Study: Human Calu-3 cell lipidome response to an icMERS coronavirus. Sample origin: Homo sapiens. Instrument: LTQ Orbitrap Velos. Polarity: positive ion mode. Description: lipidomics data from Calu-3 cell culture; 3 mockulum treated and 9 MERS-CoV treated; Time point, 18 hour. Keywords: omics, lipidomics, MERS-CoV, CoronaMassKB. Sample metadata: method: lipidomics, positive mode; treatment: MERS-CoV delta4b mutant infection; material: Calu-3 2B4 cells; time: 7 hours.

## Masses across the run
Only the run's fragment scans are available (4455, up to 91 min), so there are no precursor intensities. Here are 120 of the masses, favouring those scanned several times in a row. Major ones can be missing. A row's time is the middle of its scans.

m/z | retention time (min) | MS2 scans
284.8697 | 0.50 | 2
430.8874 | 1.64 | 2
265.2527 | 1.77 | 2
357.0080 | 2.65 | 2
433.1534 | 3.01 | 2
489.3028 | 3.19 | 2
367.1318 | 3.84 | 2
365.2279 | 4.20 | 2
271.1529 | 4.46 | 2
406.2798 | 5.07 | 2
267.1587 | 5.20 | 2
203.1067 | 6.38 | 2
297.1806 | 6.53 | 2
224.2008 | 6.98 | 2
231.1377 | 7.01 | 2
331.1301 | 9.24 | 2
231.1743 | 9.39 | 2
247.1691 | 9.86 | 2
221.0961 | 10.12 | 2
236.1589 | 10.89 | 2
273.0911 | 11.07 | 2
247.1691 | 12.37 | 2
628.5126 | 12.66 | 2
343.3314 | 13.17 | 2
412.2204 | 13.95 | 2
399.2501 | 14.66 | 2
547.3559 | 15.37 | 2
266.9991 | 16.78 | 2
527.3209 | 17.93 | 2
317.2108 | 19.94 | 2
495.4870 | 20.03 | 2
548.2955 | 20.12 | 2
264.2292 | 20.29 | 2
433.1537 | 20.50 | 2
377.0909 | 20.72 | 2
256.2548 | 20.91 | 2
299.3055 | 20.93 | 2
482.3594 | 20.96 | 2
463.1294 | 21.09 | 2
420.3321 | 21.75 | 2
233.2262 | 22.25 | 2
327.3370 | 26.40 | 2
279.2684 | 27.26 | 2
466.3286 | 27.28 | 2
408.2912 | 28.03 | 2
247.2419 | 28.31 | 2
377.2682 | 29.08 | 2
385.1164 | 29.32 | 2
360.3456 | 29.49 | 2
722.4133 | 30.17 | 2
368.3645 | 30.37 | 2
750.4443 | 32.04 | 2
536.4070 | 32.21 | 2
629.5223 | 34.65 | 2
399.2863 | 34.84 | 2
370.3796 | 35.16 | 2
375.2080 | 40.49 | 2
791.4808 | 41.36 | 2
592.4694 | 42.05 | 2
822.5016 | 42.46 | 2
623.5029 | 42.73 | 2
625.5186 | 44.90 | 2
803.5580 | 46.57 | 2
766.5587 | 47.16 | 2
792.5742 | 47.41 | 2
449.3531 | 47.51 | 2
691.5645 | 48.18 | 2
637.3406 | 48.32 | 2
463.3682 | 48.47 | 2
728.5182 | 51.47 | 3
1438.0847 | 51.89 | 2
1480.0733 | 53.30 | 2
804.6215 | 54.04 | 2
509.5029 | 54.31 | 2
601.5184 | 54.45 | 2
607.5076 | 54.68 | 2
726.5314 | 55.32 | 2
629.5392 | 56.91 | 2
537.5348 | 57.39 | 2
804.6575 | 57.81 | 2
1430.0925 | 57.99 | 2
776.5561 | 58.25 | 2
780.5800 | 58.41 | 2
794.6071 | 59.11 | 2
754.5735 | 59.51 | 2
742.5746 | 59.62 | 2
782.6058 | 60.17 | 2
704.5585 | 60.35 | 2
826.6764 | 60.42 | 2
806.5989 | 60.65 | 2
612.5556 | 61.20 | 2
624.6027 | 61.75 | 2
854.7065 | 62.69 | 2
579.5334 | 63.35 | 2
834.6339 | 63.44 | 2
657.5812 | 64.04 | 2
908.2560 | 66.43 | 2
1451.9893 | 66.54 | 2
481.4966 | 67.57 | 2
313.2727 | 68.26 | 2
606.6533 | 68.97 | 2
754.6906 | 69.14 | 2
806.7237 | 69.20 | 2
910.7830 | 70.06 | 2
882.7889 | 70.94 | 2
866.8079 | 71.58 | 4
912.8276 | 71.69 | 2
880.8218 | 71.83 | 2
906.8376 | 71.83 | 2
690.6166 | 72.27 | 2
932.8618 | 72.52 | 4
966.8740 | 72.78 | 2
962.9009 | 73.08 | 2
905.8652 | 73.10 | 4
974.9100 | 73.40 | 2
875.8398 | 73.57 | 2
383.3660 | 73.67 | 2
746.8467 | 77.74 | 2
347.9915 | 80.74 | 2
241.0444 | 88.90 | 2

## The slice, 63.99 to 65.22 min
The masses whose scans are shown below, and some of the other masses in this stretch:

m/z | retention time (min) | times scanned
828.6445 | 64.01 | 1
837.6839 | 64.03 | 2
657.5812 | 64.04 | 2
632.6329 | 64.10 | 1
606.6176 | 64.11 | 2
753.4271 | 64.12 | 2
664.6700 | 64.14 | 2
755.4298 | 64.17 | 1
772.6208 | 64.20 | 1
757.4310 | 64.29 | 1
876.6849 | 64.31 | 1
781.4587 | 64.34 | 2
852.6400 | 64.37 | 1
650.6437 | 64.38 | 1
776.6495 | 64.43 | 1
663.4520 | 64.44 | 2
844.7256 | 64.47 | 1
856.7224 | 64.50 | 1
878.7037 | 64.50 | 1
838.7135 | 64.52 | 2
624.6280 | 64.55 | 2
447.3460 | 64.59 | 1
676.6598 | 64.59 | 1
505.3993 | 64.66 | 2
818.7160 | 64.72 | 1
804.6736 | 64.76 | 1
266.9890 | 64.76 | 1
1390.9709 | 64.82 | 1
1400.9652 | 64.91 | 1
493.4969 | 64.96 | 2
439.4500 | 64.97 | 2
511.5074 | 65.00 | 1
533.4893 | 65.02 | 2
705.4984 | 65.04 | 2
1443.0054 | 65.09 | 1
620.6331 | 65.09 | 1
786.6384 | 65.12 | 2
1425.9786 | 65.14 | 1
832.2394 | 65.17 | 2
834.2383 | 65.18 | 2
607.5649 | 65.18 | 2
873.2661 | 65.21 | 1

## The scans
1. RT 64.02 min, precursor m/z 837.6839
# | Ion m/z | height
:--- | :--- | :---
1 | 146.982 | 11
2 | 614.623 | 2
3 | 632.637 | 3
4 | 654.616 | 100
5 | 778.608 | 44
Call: Probably SM 42:1;O2, C47H95N2O6P, as [M+Na]+. (p = 0.83).
Assigned peaks:
146.982 C2H5NaO4P+
778.608 C44H86NNaO6P+ (loss of C3H9N)

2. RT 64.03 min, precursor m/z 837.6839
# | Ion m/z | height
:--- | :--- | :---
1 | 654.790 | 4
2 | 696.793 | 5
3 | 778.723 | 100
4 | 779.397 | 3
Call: Ion formula probably C47H95N2NaO6P+. Another ion of the same compound would help confirm this. Some main peaks are unassigned, so the spectrum may be mixed.

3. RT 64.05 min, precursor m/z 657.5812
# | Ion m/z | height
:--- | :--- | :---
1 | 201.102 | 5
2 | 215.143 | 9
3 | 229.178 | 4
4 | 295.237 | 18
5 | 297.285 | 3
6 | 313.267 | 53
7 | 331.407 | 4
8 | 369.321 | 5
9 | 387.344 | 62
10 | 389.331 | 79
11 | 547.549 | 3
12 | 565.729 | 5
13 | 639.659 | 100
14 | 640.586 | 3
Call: Composition C43H77O4+; not identified further. A better scan would help confirm this. Some main peaks are unassigned, so the spectrum may be mixed.

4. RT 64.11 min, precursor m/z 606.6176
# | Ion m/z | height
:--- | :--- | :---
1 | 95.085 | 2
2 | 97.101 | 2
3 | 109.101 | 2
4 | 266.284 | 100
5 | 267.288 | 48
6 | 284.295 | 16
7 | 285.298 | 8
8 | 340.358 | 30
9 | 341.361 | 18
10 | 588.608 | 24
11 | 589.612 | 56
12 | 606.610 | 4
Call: C40H80NO2+; most likely C40H79NO2 as [M+H]+. No structure assigned. (p = 0.89).
Assigned peaks:
266.284 C18H36N+
284.295 C18H38NO+
340.358 C22H46NO+
588.608 C40H78NO+ (loss of H2O)

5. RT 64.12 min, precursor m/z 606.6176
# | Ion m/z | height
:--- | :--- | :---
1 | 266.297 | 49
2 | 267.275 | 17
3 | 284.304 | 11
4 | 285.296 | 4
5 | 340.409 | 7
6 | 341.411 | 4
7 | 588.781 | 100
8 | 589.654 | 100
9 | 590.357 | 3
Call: Composition C40H80NO2+; not identified further. A better scan would help confirm this. Some main peaks are unassigned, so the spectrum may be mixed.

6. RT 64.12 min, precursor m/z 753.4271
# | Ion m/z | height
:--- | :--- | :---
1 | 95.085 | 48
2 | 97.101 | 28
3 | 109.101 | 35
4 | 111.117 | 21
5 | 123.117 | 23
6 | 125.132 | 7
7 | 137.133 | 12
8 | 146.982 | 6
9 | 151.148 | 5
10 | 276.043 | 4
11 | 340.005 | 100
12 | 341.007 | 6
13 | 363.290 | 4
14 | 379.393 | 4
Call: Fragments with one fitting formula: 137.133 C10H17+, 125.132 C9H17+, 123.117 C9H15+, 111.117 C8H15+, 109.101 C8H13+, 97.101 C7H13+, 95.085 C7H11+. No formula scored well. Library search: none.

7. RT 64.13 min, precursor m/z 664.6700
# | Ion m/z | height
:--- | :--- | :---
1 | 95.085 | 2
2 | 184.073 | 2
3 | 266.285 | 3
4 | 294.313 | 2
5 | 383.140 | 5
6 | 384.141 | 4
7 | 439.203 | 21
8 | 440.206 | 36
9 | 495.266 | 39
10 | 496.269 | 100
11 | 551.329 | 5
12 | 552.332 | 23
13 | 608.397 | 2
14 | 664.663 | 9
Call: Likely inorganic or metal-containing ion. A better scan would help confirm this. (p = 0.78)

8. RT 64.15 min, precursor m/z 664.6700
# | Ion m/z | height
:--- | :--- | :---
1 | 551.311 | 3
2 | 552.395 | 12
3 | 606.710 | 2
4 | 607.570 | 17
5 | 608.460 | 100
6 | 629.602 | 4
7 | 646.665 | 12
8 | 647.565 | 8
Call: Likely inorganic or metal-containing ion. A better scan would help confirm this. (p = 0.78)

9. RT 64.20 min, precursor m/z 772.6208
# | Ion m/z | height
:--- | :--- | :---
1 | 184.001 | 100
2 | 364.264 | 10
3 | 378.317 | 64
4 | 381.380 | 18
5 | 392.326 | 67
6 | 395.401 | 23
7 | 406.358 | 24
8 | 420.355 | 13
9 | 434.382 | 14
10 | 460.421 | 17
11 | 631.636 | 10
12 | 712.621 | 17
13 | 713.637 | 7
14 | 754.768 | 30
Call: Ion formula probably C44H87NO7P+. A better scan would help confirm this.

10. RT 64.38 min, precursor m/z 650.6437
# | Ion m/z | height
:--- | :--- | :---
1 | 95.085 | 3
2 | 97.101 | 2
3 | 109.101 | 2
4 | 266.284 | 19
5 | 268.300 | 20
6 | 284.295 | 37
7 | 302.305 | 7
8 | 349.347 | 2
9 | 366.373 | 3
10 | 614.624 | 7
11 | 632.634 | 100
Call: A weak lead: Cer 42:1;O2, C42H83NO3, [M+H]+. (p = 0.67).
Assigned peaks:
266.284 C18H36N+
268.300 C18H38N+
284.295 C18H38NO+
302.305 C18H40NO2+
614.624 C42H80NO+ (loss of 2 H2O)
632.634 C42H82NO2+ (loss of H2O)

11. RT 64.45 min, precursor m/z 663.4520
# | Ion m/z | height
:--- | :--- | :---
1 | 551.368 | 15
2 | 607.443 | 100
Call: Composition C42H64O4P+; not identified further. A better scan would help confirm this. Some main peaks are unassigned, so the spectrum may be mixed.

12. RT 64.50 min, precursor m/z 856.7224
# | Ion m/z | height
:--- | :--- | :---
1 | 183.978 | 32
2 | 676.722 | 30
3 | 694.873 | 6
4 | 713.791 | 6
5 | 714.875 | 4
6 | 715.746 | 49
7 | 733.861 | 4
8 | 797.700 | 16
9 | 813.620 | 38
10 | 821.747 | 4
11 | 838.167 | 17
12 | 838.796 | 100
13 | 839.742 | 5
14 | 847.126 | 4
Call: Ion formula probably C50H98NO9+. A better scan would help confirm this. Some main peaks are unassigned, so the spectrum may be mixed.

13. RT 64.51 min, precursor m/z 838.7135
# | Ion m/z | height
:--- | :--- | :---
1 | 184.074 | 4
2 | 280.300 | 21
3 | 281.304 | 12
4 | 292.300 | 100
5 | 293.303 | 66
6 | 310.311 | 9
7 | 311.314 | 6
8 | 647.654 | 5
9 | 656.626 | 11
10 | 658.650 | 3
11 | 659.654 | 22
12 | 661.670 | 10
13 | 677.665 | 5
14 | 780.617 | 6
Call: A weak lead: HexCer 44:2;O2, C50H95NO8, [M+H]+. (p = 0.58).
Assigned peaks:
280.300 C19H38N+
292.300 C20H38N+
310.311 C20H40NO+
656.626 C48H80+•

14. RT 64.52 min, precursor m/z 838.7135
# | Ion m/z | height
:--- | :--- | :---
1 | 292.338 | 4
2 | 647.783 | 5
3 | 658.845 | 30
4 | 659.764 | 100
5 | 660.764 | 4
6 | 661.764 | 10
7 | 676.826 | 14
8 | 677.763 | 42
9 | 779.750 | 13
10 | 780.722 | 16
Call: Composition C50H96NO8+; not identified further. A better scan would help confirm this. Some main peaks are unassigned, so the spectrum may be mixed.

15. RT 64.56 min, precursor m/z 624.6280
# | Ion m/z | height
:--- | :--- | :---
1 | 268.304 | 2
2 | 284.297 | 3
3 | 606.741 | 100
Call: Ion formula probably C40H82NO3+. Some main peaks are unassigned, so the spectrum may be mixed.

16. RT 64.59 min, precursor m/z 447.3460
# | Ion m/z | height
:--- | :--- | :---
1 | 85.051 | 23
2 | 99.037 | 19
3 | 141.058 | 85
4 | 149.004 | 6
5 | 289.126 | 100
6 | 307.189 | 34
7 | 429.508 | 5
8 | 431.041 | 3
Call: Ion formula probably C28H47O4+. A better scan would help confirm this. Some main peaks are unassigned, so the spectrum may be mixed.

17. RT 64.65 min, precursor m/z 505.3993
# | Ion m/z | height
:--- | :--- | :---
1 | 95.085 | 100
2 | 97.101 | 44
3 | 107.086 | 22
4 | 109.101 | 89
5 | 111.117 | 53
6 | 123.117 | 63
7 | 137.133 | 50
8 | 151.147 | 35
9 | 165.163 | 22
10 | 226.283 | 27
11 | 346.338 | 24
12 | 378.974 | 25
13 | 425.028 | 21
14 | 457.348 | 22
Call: Ion formula probably C30H53N2O4+. (p = 0.55).
Assigned peaks:
95.085 C7H11+
97.101 C7H13+
107.086 C8H11+
109.101 C8H13+
111.117 C8H15+
123.117 C9H15+
137.133 C10H17+
151.147 C11H19+

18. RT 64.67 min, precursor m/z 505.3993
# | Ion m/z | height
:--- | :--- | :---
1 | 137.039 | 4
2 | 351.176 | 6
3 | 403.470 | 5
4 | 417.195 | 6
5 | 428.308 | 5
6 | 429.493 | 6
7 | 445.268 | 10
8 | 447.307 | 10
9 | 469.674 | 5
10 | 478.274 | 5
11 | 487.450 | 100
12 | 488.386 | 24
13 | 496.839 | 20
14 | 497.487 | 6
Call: Ion formula probably C30H53N2O4+. A better scan would help confirm this.

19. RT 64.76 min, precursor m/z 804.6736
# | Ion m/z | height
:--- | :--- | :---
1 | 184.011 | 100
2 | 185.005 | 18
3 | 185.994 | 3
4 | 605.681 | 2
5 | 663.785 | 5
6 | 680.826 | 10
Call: Ion formula probably C46H93NO7P+. What was isolated is the M+2 isotope of that ion.

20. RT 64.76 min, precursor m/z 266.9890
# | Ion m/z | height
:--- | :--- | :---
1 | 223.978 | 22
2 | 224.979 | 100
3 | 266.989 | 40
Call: Likely inorganic or metal-containing ion. (p = 0.80)

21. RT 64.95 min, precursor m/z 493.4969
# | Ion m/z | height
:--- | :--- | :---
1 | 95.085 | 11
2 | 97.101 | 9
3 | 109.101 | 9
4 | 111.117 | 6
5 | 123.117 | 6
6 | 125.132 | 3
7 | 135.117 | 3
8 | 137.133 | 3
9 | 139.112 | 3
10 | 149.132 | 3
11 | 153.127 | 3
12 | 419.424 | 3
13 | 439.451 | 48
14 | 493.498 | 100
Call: Ion formula probably C33H65O2+. A better scan would help confirm this. (p = 0.68).
Assigned peaks:
95.085 C7H11+
97.101 C7H13+
109.101 C8H13+
111.117 C8H15+
123.117 C9H15+
125.132 C9H17+
135.117 C10H15+
137.133 C10H17+
139.112 C9H15O+
149.132 C11H17+
153.127 C10H17O+
419.424 C29H55O+ (loss of C4H10O)
439.451 C29H59O2+ (loss of C4H6)
493.498 C33H65O2+ precursor

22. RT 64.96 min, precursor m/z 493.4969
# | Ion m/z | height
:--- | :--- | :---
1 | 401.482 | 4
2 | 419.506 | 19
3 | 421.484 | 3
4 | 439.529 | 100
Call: Ion formula probably C33H65O2+. A better scan would help confirm this. Some main peaks are unassigned, so the spectrum may be mixed.

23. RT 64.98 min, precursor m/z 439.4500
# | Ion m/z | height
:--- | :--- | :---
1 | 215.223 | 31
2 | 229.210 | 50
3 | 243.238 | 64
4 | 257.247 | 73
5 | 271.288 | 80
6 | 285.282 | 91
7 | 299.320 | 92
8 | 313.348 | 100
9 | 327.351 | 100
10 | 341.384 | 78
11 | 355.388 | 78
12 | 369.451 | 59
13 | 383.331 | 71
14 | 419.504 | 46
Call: Composition C29H59O2+; not identified further. A better scan would help confirm this. Some main peaks are unassigned, so the spectrum may be mixed.

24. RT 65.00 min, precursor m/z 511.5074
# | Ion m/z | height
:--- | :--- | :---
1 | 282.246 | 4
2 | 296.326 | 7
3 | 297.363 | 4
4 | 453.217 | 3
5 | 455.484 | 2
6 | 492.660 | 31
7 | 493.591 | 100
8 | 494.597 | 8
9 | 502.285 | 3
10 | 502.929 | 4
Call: Composition C33H67O3+; not identified further. A better scan would help confirm this. Some main peaks are unassigned, so the spectrum may be mixed.

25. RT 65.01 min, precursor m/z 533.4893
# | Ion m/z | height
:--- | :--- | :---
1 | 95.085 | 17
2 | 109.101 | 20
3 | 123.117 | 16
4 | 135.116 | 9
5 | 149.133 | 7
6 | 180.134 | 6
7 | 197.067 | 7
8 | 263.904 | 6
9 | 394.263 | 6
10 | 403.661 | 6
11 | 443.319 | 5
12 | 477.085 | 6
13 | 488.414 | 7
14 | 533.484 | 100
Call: Fragments with one fitting formula: 135.116 C10H15+, 123.117 C9H15+, 109.101 C8H13+, 95.085 C7H11+. No formula scored well. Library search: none.

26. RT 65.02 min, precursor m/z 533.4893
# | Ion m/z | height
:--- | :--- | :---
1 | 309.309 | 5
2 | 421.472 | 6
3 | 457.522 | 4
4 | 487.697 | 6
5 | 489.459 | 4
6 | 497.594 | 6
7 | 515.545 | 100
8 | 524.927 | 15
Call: Composition C33H66NaO3+; not identified further. Another ion of the same compound would help confirm this.

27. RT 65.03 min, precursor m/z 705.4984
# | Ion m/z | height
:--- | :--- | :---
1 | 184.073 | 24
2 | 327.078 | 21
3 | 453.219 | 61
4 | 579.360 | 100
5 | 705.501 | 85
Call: Ion formula probably C45H70O4P+. A better scan would help confirm this. (p = 0.71).
Possible structures for C45H69O4P [M+H]+ (probability):
0.05 tris(4-nonylphenyl) phosphate, CCCCCCCCCc1ccc(OP(=O)(Oc2ccc(CCCCCCCCC)cc2)Oc2ccc(CCCCCCCCC)cc2)cc1
0.05 tris(2-nonylphenyl) phosphate, CCCCCCCCCc1ccccc1OP(=O)(Oc1ccccc1CCCCCCCCC)Oc1ccccc1CCCCCCCCC
0.90 other
Assigned peaks:
327.078 C18H16O4P+
453.219 C27H34O4P+
579.360 C36H52O4P+
705.501 C45H70O4P+ precursor

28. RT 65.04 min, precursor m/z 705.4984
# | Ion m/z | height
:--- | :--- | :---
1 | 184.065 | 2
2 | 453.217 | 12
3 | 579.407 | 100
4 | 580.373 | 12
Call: Ion formula probably C45H70O4P+. A better scan would help confirm this. Some main peaks are unassigned, so the spectrum may be mixed.

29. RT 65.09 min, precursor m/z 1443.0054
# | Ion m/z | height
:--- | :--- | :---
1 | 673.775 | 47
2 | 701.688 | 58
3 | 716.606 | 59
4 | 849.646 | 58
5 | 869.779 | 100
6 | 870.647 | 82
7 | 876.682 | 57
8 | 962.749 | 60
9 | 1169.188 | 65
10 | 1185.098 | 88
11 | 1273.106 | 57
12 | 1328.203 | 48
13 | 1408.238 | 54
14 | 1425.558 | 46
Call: Ion formula probably C79H146NO17P2+. A better scan would help confirm this. Some main peaks are unassigned, so the spectrum may be mixed.

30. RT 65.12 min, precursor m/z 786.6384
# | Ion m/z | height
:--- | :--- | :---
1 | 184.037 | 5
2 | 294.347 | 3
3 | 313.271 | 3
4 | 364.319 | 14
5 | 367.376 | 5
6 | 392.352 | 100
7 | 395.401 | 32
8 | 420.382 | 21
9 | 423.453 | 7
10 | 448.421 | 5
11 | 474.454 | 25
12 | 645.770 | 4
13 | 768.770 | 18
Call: A weak lead: PE O-40:2, C45H88NO7P, [M+H]+. A better scan would help confirm this. (p = 0.52).
Assigned peaks:
184.037 C4H11NO5P+
392.352 C25H46NO2+
420.382 C27H50NO2+

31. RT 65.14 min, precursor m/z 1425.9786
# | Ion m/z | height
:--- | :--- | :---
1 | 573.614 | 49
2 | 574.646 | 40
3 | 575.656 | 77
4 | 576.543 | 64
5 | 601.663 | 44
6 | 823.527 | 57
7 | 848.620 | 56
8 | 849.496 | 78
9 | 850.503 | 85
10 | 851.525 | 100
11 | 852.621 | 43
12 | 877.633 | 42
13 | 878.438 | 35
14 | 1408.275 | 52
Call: Ion formula probably C79H143O17P2+. Another ion of the same compound would help confirm this. Some main peaks are unassigned, so the spectrum may be mixed.

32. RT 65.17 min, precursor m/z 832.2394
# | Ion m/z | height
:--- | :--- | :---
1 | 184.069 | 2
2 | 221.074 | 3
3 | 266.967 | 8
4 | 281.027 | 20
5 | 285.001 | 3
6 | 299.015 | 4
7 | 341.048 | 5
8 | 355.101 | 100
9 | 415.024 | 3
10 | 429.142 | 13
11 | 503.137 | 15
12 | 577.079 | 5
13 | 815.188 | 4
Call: Likely siloxane background ion. A better scan would help confirm this. (p = 0.93)

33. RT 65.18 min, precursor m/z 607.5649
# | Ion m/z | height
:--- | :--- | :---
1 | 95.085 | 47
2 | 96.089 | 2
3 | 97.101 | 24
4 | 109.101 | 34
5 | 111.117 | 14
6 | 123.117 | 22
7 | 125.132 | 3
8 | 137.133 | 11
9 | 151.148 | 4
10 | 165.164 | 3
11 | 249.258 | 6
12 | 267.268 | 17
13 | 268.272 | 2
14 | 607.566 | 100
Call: Composition C39H75O4+; not identified further. (p = 1.00). Likely class: Glycerolipids.
Assigned peaks:
95.085 C7H11+
97.101 C7H13+
109.101 C8H13+
111.117 C8H15+
123.117 C9H15+
125.132 C9H17+
137.133 C10H17+
151.148 C11H19+
165.164 C12H21+
249.258 C18H33+
267.268 C18H35O+
607.566 C39H75O4+ precursor

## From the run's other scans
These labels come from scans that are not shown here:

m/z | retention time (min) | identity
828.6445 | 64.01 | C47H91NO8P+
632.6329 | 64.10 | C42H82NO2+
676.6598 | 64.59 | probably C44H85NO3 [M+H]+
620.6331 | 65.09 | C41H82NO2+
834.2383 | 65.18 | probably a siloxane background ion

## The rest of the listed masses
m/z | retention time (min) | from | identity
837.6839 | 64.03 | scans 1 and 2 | likely SM 42:1;O2, C47H95N2O6P [M+Na]+
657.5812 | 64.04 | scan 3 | probably C43H77O4+ (the spectrum may be mixed)
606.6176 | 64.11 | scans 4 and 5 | probably C40H79NO2 [M+H]+
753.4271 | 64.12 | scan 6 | unassigned
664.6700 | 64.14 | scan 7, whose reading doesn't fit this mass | unassigned
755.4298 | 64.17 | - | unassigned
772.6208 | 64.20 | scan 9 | tentatively C44H87NO7P+
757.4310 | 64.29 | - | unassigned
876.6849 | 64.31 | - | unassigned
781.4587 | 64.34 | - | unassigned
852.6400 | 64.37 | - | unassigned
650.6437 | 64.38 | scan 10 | tentatively Cer 42:1;O2, C42H83NO3 [M+H]+
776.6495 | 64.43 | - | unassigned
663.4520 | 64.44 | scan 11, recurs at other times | probably C42H64O4P+ (the spectrum may be mixed) (perhaps background, or a peak's tail)
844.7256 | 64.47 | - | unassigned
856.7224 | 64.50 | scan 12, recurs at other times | tentatively C50H98NO9+ (the spectrum may be mixed) (perhaps background, or a peak's tail)
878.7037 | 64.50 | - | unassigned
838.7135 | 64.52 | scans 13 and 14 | tentatively HexCer 44:2;O2, C50H95NO8 [M+H]+
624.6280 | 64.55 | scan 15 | tentatively C40H82NO3+ (the spectrum may be mixed)
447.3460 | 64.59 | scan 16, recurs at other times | tentatively C28H47O4+ (the spectrum may be mixed) (perhaps background, or a peak's tail)
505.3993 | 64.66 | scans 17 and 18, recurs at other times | tentatively C30H53N2O4+ (perhaps background, or a peak's tail)
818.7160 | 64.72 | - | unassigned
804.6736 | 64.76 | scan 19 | perhaps an isotope peak of C46H93NO7P+
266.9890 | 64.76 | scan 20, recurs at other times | probably an inorganic or metal-containing ion (perhaps background, or a peak's tail)
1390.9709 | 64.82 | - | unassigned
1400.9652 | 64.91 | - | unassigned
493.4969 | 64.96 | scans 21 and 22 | tentatively C33H65O2+
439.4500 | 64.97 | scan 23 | probably C29H59O2+ (the spectrum may be mixed)
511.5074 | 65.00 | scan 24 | probably C33H67O3+ (the spectrum may be mixed)
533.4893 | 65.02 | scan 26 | probably C33H66NaO3+
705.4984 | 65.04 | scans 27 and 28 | tentatively C45H70O4P+
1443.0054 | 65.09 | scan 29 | tentatively C79H146NO17P2+ (the spectrum may be mixed)
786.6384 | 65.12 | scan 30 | tentatively PE O-40:2, C45H88NO7P [M+H]+
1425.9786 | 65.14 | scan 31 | tentatively C79H143O17P2+ (the spectrum may be mixed)
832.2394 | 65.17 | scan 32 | probably a siloxane background ion
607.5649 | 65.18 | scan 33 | C39H75O4+
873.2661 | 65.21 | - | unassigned